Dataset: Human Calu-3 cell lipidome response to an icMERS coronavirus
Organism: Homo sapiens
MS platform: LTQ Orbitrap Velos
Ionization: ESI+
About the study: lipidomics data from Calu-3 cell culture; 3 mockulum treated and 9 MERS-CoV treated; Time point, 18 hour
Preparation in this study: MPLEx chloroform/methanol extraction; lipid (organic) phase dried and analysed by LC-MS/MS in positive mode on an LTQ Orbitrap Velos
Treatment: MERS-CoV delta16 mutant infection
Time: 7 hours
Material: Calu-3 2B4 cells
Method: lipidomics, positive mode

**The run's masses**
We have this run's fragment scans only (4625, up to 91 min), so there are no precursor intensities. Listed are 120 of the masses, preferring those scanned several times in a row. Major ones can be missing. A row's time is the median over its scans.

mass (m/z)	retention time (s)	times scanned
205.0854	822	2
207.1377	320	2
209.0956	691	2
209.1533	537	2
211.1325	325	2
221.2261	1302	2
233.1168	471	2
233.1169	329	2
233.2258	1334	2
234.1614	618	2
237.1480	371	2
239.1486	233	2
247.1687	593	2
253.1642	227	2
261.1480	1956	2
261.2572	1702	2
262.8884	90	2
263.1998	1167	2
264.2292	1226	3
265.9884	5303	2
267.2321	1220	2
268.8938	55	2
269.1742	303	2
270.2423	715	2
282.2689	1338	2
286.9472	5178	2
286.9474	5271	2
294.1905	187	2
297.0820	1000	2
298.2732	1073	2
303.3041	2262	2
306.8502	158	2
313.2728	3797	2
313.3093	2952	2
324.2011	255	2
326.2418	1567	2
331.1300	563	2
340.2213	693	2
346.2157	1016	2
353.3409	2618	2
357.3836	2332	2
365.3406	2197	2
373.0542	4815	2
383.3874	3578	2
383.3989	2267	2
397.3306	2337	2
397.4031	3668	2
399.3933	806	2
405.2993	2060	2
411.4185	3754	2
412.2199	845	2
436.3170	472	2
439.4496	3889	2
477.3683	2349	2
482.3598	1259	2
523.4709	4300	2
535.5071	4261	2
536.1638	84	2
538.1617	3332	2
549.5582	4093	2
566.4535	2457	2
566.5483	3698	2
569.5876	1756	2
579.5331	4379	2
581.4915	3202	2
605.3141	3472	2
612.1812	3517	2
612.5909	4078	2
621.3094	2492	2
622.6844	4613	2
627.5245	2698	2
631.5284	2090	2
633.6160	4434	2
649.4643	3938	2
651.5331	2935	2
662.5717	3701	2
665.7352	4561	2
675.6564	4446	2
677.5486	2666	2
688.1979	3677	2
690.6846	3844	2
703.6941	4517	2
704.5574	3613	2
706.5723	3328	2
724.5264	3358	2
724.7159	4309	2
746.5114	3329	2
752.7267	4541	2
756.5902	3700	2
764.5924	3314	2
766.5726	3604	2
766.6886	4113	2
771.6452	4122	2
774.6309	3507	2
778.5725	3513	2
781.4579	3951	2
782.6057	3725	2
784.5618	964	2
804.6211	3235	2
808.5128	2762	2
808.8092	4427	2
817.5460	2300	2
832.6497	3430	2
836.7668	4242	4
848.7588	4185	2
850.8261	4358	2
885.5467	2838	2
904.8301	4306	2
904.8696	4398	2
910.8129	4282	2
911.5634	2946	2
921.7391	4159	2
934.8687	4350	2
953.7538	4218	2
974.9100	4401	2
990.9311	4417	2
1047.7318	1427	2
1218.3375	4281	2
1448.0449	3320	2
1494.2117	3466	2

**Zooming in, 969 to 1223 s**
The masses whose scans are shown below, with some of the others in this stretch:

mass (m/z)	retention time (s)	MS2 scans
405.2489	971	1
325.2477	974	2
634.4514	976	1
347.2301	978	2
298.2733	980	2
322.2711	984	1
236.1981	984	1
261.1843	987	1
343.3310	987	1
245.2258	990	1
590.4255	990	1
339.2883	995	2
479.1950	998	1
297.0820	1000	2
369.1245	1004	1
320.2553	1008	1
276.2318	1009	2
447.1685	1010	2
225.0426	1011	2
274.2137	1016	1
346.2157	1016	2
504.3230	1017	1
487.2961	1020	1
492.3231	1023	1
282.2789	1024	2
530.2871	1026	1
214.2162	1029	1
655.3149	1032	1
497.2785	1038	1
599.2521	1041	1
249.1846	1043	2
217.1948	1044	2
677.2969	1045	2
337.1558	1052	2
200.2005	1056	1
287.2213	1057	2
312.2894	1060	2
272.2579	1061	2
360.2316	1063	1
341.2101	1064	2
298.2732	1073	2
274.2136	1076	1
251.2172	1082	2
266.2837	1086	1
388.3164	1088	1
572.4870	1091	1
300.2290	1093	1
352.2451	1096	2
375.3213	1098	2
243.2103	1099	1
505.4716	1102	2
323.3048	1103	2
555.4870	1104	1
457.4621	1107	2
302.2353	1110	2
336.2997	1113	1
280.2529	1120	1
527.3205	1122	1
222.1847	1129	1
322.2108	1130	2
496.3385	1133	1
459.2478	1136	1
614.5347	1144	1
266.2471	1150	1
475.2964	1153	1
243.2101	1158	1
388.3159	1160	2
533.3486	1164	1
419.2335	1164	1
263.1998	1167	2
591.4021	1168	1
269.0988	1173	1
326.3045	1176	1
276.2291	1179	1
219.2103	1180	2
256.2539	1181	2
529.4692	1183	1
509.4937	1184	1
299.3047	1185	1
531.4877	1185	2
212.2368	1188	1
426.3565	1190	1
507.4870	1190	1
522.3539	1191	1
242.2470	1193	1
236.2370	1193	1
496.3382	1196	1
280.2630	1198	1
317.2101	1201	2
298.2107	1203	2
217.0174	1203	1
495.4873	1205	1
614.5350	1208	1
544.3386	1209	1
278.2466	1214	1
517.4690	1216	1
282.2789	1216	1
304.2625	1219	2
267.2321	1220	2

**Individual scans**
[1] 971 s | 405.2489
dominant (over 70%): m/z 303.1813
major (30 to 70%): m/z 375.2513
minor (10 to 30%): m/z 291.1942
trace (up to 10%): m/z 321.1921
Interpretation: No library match. Ranked ion formulas (unconfirmed): C21H33N4O4+ 0.38.

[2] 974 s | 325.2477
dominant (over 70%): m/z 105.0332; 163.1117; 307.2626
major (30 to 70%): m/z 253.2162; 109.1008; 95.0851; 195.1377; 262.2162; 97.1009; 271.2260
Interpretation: Best ion formula, uncertain: C18H33N2O3+. A better scan would help confirm this.
Fragment ions: m/z 95.0851 C7H11+; m/z 97.1009 C7H13+; m/z 105.0332 C7H5O+; m/z 109.1008 C8H13+; m/z 163.1117 C11H15O+ (loss of C7H18N2O2); m/z 195.1377 C12H19O2+ (loss of C6H14N2O); m/z 253.2162 C16H29O2+ (loss of C2H4N2O); m/z 262.2162 C17H28NO+ (loss of CH5NO2); m/z 271.2260 C16H31O3+ (loss of C2H2N2)

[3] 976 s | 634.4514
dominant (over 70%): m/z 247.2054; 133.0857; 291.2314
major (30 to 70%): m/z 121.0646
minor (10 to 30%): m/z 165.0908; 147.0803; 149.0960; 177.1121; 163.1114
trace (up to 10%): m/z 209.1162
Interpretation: Tentatively Nonoxynol-9, CCCCCCCCCc1ccc(OCCOCCOCCOCCOCCOCCOCCOCCOCCO)cc1 (C33H60O10, [M+NH4]+).
Fragment ions: m/z 121.0646 C8H9O+; m/z 133.0857 C6H13O3+; m/z 147.0803 C10H11O+; m/z 149.0960 C10H13O+; m/z 163.1114 C11H15O+; m/z 165.0908 C10H13O2+; m/z 177.1121 C8H17O4+; m/z 209.1162 C12H17O3+; m/z 247.2054 C17H27O+; m/z 291.2314 C19H31O2+
Ranked candidates for C33H60O10 [M+NH4]+: Nonoxynol-9, CCCCCCCCCc1ccc(OCCOCCOCCOCCOCCOCCOCCOCCOCCO)cc1, p=65%; CCC(C)CC(C)(CC)c1ccc(OCCOCCOCCOCCOCCOCCOCCOCCOCCO)cc1, p=6%; CCC(C)CCC(CC)c1ccc(OCCOCCOCCOCCOCCOCCOCCOCCOCCO)cc1, p=5%; CCCCCCC(C)(C)c1ccc(OCCOCCOCCOCCOCCOCCOCCOCCOCCO)cc1, p=4%; other, p=20%

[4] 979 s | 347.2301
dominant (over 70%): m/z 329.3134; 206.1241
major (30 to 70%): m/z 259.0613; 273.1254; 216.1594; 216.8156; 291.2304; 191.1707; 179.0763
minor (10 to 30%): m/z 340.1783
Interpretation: Ion formula C18H32N2NaO3+; adduct and structure open. A better scan would help confirm this. Much of the strong signal is not assigned to this ion.

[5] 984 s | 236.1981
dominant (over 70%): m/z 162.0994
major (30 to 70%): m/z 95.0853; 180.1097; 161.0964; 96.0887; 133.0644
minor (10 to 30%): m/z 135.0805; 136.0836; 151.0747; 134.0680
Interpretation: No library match. Formula: undetermined.

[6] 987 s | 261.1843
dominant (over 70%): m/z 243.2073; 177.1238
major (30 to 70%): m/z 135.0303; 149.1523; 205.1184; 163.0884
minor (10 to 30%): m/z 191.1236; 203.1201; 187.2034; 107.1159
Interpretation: Best ion formula, uncertain: C17H25O2+. A better scan would help confirm this. Much of the strong signal is not assigned to this ion.

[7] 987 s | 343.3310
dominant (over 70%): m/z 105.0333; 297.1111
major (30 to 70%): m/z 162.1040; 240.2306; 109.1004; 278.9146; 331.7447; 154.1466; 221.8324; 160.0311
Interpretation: Best ion formula, uncertain: C20H43N2O2+. A better scan would help confirm this.

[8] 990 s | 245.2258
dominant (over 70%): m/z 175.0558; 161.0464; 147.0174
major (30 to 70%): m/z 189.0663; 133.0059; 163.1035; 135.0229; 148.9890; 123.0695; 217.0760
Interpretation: Ion formula C18H29+; adduct and structure open. A better scan would help confirm this. Much of the strong signal is not assigned to this ion.

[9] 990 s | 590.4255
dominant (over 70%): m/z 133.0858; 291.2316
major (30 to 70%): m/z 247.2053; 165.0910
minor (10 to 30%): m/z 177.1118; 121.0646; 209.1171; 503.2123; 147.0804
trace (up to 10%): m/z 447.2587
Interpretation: Tentatively CCCCCCCCCc1ccc(OCCOCCOCCOCCOCCOCCOCCOCCO)cc1 or a related isomer (C31H56O9, [M+NH4]+).
Fragment ions: m/z 121.0646 C8H9O+; m/z 147.0804 C10H11O+; m/z 165.0910 C10H13O2+; m/z 209.1171 C12H17O3+; m/z 247.2053 C17H27O+; m/z 291.2316 C19H31O2+; m/z 447.2587 C22H39O9+ (loss of C9H21N)
Ranked candidates for C31H56O9 [M+NH4]+: CCCCCCCCCc1ccc(OCCOCCOCCOCCOCCOCCOCCOCCO)cc1, p=32%; CCCCCCC(C)(C)c1ccc(OCCOCCOCCOCCOCCOCCOCCOCCO)cc1, p=6%; CCC(C)CCC(CC)c1ccc(OCCOCCOCCOCCOCCOCCOCCOCCO)cc1, p=4%; CCCCC(CCCC)c1ccc(OCCOCCOCCOCCOCCOCCOCCOCCO)cc1, p=4%; CCCCCC(C)(CC)c1ccc(OCCOCCOCCOCCOCCOCCOCCOCCO)cc1, p=3%; other, p=51%

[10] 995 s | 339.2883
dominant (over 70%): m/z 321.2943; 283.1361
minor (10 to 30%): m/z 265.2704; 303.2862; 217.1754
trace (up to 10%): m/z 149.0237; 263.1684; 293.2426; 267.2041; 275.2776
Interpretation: Ion formula C21H39O3+; adduct and structure open. A better scan would help confirm this. Much of the strong signal is not assigned to this ion.

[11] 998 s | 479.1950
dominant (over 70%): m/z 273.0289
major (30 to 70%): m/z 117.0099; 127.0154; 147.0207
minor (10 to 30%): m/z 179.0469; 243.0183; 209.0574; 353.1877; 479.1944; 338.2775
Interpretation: Ion C21H37O8P2+, likely [M+H]+ of C21H36O8P2; structure open.
Fragment ions: m/z 127.0154 C2H8O4P+; m/z 147.0207 C5H8O3P+; m/z 179.0469 C6H12O4P+; m/z 209.0574 C7H14O5P+; m/z 243.0183 C6H13O6P2+; m/z 273.0289 C7H15O7P2+; m/z 353.1877 C19H30O4P+ (loss of C2H7O4P); m/z 479.1944 C21H37O8P2+ precursor
Ranked candidates for C21H36O8P2 [M+H]+: COP(=O)(OC)OCC1(CO)COP(Oc2ccc(C(C)(C)C)cc2C(C)(C)C)OC1 (in silico), p=13%; other, p=87%

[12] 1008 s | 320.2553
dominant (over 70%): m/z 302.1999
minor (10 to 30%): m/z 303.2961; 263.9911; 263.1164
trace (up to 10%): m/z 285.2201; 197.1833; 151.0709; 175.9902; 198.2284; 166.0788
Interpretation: Best ion formula, uncertain: C18H35NNaO2+. This ion alone may not settle the call. Much of the strong signal is not assigned to this ion.

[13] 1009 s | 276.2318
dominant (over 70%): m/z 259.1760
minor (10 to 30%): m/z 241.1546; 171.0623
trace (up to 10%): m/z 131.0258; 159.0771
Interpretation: Ion formula C18H30NO+; adduct and structure open. A better scan would help confirm this. Much of the strong signal is not assigned to this ion.

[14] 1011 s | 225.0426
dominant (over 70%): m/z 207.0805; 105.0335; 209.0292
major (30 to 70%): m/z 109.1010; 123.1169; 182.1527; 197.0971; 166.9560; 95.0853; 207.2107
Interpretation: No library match. Formula: undetermined.

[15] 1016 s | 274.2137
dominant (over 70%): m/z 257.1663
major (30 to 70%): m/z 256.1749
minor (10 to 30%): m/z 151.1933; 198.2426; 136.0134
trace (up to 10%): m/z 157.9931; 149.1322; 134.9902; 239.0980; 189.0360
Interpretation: Ion formula C16H29NNaO+; adduct and structure open. This ion alone may not settle the call. Much of the strong signal is not assigned to this ion.

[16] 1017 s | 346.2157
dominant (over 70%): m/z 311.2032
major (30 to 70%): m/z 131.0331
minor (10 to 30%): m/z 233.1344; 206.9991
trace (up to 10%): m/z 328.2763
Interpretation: Best ion formula, uncertain: C24H28NO+. A better scan would help confirm this. Much of the strong signal is not assigned to this ion.

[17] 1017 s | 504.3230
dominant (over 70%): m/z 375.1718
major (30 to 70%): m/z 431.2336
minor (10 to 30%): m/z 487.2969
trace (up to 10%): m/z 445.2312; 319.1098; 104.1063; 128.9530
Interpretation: Best ion formula, uncertain: C29H47NO4P+.
Fragment ions: m/z 319.1098 C17H20O4P+ (loss of C12H27N); m/z 375.1718 C21H28O4P+ (loss of C8H19N); m/z 431.2336 C25H36O4P+ (loss of C4H11N); m/z 487.2969 C29H44O4P+ (loss of NH3)
Ranked candidates for C29H43O4P [M+NH4]+: CC(C)(C)c1cc2c(c(C(C)(C)C)c1)OP(=O)(O)Oc1c(cc(C(C)(C)C)cc1C(C)(C)C)C2, p=47%; other, p=53%

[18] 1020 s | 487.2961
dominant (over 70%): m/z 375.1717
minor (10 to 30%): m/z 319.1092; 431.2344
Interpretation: Tentatively CC(C)(C)c1cc2c(c(C(C)(C)C)c1)OP(=O)(O)Oc1c(cc(C(C)(C)C)cc1C(C)(C)C)C2 (C29H43O4P, [M+H]+).
Fragment ions: m/z 319.1092 C17H20O4P+ (loss of C12H24); m/z 375.1717 C21H28O4P+ (loss of C8H16); m/z 431.2344 C25H36O4P+ (loss of C4H8)
Ranked candidates for C29H43O4P [M+H]+: CC(C)(C)c1cc2c(c(C(C)(C)C)c1)OP(=O)(O)Oc1c(cc(C(C)(C)C)cc1C(C)(C)C)C2, p=52%; CC(C)(C)c1ccc2c(C(C)(C)C)c1Cc1c(C(C)(C)C)ccc(c1C(C)(C)C)OP(=O)(O)O2, p=4%; COP1(=O)Oc2c(cc(C(C)(C)C)cc2C(C)(C)C)-c2cc(C(C)(C)C)cc(C(C)(C)C)c2O1, p=4%; CC(C)(C)c1cc2c(c(C(C)(C)C)c1)Cc1c(cc(C(C)(C)C)cc1C(C)(C)C)OP(=O)(O)O2, p=4%; other, p=36%

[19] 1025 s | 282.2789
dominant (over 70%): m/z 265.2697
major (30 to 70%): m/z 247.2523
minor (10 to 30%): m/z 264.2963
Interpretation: Ion formula C18H36NO+; adduct and structure open. A better scan would help confirm this. Much of the strong signal is not assigned to this ion.

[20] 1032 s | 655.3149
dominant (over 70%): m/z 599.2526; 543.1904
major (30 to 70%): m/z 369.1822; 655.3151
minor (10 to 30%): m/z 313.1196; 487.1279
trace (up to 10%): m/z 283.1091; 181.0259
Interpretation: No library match. Ranked ion formulas (unconfirmed): C40H44N2NaO5+ 0.19. Mass differences fit C4H8 to 599.2526.

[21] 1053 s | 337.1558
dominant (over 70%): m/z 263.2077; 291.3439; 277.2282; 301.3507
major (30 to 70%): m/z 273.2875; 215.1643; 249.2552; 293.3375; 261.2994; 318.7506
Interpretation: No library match. Formula: undetermined.

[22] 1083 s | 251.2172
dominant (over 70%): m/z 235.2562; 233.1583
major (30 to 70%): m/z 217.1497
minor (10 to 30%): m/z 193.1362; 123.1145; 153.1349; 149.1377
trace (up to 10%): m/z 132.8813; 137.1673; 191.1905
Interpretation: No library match. Formula: undetermined.

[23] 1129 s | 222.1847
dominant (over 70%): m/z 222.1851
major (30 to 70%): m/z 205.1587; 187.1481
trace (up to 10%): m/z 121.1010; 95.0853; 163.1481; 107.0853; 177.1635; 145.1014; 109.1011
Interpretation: Ion formula C14H24NO+; adduct and structure open.
Fragment ions: m/z 95.0853 C7H11+ (loss of C7H13NO); m/z 107.0853 C8H11+ (loss of C6H13NO); m/z 109.1011 C8H13+ (loss of C6H11NO); m/z 121.1010 C9H13+ (loss of C5H11NO); m/z 145.1014 C11H13+; m/z 163.1481 C12H19+ (loss of C2H5NO); m/z 177.1635 C13H21+ (loss of CH3NO); m/z 187.1481 C14H19+ (loss of H2O + NH3); m/z 205.1587 C14H21O+ (loss of NH3); m/z 222.1851 C14H24NO+ precursor

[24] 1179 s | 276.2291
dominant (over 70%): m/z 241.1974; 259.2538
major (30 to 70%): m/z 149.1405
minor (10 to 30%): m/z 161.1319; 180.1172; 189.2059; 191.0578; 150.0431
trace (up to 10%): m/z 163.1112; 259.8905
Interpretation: Ion formula C16H31NNaO+; adduct and structure open. This ion alone may not settle the call. Much of the strong signal is not assigned to this ion.

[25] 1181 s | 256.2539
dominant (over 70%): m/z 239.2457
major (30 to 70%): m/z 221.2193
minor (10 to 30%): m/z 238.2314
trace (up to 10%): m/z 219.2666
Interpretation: Best ion formula, uncertain: C16H32NO+. What was isolated is the M+2 isotope of that ion.

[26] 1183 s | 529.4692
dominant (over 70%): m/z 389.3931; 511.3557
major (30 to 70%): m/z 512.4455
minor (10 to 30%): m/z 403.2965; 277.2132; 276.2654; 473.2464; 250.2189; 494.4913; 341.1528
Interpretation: Ion formula C32H62N2NaO2+; adduct and structure open. This ion alone may not settle the call. Much of the strong signal is not assigned to this ion.

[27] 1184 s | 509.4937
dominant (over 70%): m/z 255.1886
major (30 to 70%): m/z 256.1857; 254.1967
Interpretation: Best ion formula, uncertain: C32H63N2O2+. What was isolated is the M+2 isotope of that ion.

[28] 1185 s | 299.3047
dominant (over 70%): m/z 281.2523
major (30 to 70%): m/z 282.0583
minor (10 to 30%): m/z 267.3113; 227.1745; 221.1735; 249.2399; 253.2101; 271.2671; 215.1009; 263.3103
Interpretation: Best ion formula, uncertain: C18H39N2O+. A better scan would help confirm this. Much of the strong signal is not assigned to this ion.

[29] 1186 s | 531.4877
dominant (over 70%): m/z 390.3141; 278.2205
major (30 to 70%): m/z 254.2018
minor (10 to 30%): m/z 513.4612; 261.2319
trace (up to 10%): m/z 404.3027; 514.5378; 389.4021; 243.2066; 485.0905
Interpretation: Best ion formula, uncertain: C34H63N2O2+. A better scan would help confirm this. Much of the strong signal is not assigned to this ion.

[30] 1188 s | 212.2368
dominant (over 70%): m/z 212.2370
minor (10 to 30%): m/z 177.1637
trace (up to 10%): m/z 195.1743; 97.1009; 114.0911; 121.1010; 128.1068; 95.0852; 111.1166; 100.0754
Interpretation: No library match. Formula: undetermined. Fragments with one fitting formula: 111.1166 C8H15+, 97.1009 C7H13+.

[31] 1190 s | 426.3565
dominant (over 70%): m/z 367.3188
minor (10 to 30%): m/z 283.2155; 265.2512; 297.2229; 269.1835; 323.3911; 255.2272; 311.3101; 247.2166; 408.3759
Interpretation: Best ion formula, uncertain: C25H48NO4+.

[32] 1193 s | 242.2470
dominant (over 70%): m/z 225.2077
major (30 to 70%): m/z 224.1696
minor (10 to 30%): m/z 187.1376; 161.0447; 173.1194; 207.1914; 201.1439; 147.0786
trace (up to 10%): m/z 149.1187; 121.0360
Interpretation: Best ion formula, uncertain: C15H32NO+. Much of the strong signal is not assigned to this ion.

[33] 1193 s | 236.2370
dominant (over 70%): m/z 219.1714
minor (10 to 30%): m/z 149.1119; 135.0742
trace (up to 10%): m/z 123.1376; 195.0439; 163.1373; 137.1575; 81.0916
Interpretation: Best ion formula, uncertain: C16H30N+. A better scan would help confirm this. Much of the strong signal is not assigned to this ion.

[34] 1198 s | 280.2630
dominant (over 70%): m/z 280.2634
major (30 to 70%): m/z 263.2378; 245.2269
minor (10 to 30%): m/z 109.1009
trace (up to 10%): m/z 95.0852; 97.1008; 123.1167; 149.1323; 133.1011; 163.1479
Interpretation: Ion formula C18H34NO+; adduct and structure open.
Fragment ions: m/z 95.0852 C7H11+ (loss of C11H23NO); m/z 97.1008 C7H13+ (loss of C11H21NO); m/z 109.1009 C8H13+ (loss of C10H21NO); m/z 123.1167 C9H15+ (loss of C9H19NO); m/z 133.1011 C10H13+; m/z 149.1323 C11H17+ (loss of C7H17NO); m/z 163.1479 C12H19+ (loss of C6H15NO); m/z 245.2269 C18H29+ (loss of H2O + NH3); m/z 280.2634 C18H34NO+ precursor

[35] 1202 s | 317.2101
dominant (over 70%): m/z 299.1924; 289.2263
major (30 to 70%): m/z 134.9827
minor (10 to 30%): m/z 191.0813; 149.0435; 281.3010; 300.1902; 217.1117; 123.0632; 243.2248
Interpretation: Ion formula C20H29O3+; adduct and structure open. A better scan would help confirm this. Much of the strong signal is not assigned to this ion.

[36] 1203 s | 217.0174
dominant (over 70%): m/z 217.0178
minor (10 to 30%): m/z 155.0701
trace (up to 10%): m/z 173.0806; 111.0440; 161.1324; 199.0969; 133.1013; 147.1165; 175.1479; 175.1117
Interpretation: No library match. Formula: undetermined. Fragments with one fitting formula: 111.0440 C6H7O2+.

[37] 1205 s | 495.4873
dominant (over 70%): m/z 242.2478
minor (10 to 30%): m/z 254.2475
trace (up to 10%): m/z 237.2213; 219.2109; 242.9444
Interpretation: Best ion formula, uncertain: C31H63N2O2+.
Fragment ions: m/z 219.2109 C16H27+; m/z 237.2213 C16H29O+; m/z 242.2478 C15H32NO+; m/z 254.2475 C16H32NO+
Ranked candidates for C31H62N2O2 [M+H]+: N-[(pentadecanoylamino)methyl]pentadecanamide, CCCCCCCCCCCCCCC(=O)NCNC(=O)CCCCCCCCCCCCCC, p=24%; other, p=76%

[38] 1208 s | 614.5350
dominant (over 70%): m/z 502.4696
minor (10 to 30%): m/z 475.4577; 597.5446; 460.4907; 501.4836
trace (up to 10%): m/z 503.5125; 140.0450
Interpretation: Likely inorganic or metal-containing ion. A better scan would help confirm this.

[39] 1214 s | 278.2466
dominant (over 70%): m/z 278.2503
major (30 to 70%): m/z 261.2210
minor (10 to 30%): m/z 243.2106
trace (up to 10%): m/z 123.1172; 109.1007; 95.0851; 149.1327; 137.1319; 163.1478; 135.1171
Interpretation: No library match. Ranked ion formulas (unconfirmed): C18H32NO+ 0.89. The first would be C18H31NO as [M+H]+. Assuming C18H32NO+: fragment formulas: 261.2210 C18H29O+, 243.2106 C18H27+, 163.1478 C12H19+, 149.1327 C11H17+, 137.1319 C10H17+, 135.1171 C10H15+, 123.1172 C9H15+, 109.1007 C8H13+, 95.0851 C7H11+. Mass differences fit NH3 to 261.2210, H2O + NH3 to 243.2106.

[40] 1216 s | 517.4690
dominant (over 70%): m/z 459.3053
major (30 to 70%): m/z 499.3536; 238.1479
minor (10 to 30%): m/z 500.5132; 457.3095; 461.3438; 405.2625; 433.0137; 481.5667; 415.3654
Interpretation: Best ion formula, uncertain: C31H62N2NaO2+. This ion alone may not settle the call. Much of the strong signal is not assigned to this ion.

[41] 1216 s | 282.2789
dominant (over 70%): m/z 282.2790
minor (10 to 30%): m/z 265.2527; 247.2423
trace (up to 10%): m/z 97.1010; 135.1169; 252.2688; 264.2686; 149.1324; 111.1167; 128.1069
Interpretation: A weak lead: FA 18:1 amide, C18H35NO, [M+H]+.
Fragment ions: m/z 97.1010 C7H13+ (loss of C11H23NO); m/z 111.1167 C8H15+ (loss of C10H21NO); m/z 128.1069 C7H14NO+ (loss of C11H22); m/z 135.1169 C10H15+; m/z 149.1324 C11H17+; m/z 247.2423 C18H31+ (loss of H2O + NH3); m/z 252.2688 C17H34N+ (loss of CH2O); m/z 264.2686 C18H34N+ (loss of H2O); m/z 265.2527 C18H33O+ (loss of NH3); m/z 282.2790 C18H36NO+ precursor

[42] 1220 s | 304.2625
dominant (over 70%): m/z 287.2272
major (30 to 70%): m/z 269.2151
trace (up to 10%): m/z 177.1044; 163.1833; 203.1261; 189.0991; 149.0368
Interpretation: Ion formula C20H34NO+; adduct and structure open. A better scan would help confirm this.

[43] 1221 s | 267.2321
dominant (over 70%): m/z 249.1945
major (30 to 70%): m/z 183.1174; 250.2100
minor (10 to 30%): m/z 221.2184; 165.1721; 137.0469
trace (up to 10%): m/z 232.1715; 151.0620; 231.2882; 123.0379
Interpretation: Ion formula C17H31O2+; adduct and structure open. A better scan would help confirm this. Much of the strong signal is not assigned to this ion.

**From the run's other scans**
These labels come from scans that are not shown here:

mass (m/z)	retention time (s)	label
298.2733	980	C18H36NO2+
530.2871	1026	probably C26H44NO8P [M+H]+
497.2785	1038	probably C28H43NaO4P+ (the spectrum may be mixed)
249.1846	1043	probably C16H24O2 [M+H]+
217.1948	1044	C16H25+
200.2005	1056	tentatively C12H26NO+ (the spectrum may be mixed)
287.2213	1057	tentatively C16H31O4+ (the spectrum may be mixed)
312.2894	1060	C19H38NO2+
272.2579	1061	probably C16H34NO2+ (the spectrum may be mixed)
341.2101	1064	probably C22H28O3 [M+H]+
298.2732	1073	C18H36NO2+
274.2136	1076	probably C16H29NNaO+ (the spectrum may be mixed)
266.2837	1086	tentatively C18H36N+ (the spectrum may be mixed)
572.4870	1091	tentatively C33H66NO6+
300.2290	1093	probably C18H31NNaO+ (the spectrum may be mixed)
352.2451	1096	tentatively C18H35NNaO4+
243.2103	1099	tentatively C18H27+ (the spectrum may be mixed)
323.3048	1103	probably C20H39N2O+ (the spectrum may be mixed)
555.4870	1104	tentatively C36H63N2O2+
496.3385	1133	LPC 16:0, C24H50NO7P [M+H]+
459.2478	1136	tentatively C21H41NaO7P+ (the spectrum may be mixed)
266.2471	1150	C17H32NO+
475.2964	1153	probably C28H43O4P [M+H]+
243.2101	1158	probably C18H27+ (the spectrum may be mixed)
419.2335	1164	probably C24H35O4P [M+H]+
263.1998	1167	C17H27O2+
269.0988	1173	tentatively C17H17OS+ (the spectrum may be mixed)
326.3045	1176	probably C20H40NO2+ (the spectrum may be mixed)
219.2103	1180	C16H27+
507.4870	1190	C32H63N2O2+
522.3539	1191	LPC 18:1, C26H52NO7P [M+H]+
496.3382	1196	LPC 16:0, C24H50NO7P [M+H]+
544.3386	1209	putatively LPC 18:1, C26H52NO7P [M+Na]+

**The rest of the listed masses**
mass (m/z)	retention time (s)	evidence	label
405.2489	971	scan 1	not assigned
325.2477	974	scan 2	tentatively C18H33N2O3+
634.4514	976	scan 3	tentatively Nonoxynol-9, C33H60O10 [M+NH4]+, usually a lab contaminant
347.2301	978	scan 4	probably C18H32N2NaO3+ (the spectrum may be mixed)
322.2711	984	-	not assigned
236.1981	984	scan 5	not assigned
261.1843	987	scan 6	tentatively C17H25O2+ (the spectrum may be mixed)
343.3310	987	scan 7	tentatively C20H43N2O2+
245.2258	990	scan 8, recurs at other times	probably C18H29+ (the spectrum may be mixed) (perhaps background, or a peak's tail)
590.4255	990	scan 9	tentatively CCCCCCCCCc1ccc(OCCOCCOCCOCCOCCOCCOCCOCCO)cc1 or an isomer, C31H56O9 [M+NH4]+, usually a lab contaminant
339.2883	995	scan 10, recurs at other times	probably C21H39O3+ (the spectrum may be mixed) (perhaps background, or a peak's tail)
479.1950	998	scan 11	probably C21H36O8P2 [M+H]+
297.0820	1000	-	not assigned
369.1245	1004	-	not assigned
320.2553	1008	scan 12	tentatively C18H35NNaO2+ (the spectrum may be mixed)
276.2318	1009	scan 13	probably C18H30NO+ (the spectrum may be mixed)
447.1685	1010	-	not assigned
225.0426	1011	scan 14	not assigned
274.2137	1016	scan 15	probably C16H29NNaO+ (the spectrum may be mixed)
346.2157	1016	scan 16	tentatively C24H28NO+ (the spectrum may be mixed)
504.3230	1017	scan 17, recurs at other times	tentatively C29H47NO4P+ (perhaps background, or a peak's tail)
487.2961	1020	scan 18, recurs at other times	tentatively CC(C)(C)c1cc2c(c(C(C)(C)C)c1)OP(=O)(O)Oc1c(cc(C(C)(C)C)cc1C(C)(C)C)C2, C29H43O4P [M+H]+, usually a lab contaminant (perhaps background, or a peak's tail)
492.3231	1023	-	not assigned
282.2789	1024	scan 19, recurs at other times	probably C18H36NO+ (the spectrum may be mixed) (perhaps background, or a peak's tail)
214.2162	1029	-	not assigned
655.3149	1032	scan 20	not assigned
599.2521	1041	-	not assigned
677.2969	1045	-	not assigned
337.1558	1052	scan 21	not assigned
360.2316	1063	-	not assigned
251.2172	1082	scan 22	not assigned
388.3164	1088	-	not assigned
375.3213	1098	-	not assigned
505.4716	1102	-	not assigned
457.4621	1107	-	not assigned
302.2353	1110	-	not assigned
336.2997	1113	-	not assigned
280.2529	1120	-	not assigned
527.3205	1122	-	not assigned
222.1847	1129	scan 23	C14H24NO+
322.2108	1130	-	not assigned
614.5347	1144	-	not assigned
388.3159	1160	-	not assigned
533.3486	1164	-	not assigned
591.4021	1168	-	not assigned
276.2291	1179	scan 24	probably C16H31NNaO+ (the spectrum may be mixed)
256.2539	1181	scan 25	perhaps an isotope peak of C16H32NO+
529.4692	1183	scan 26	probably C32H62N2NaO2+ (the spectrum may be mixed)
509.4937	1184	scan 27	perhaps an isotope peak of C32H63N2O2+
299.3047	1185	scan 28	tentatively C18H39N2O+ (the spectrum may be mixed)
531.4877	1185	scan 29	tentatively C34H63N2O2+ (the spectrum may be mixed)
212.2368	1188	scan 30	not assigned
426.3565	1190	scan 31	tentatively C25H48NO4+
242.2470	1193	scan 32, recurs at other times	tentatively C15H32NO+ (the spectrum may be mixed) (perhaps background, or a peak's tail)
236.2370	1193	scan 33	tentatively C16H30N+ (the spectrum may be mixed)
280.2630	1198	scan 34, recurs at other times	C18H34NO+ (perhaps background, or a peak's tail)
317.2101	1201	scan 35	probably C20H29O3+ (the spectrum may be mixed)
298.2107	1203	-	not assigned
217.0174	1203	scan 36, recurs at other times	not assigned (perhaps background, or a peak's tail)
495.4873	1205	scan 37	tentatively C31H63N2O2+
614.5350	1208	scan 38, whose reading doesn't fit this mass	not assigned
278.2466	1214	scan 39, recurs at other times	not assigned (perhaps background, or a peak's tail)
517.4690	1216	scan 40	tentatively C31H62N2NaO2+ (the spectrum may be mixed)
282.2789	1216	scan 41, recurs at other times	tentatively FA 18:1 amide, C18H35NO [M+H]+, usually a lab contaminant (perhaps background, or a peak's tail)
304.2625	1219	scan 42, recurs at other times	probably C20H34NO+ (perhaps background, or a peak's tail)
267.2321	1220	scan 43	probably C17H31O2+ (the spectrum may be mixed)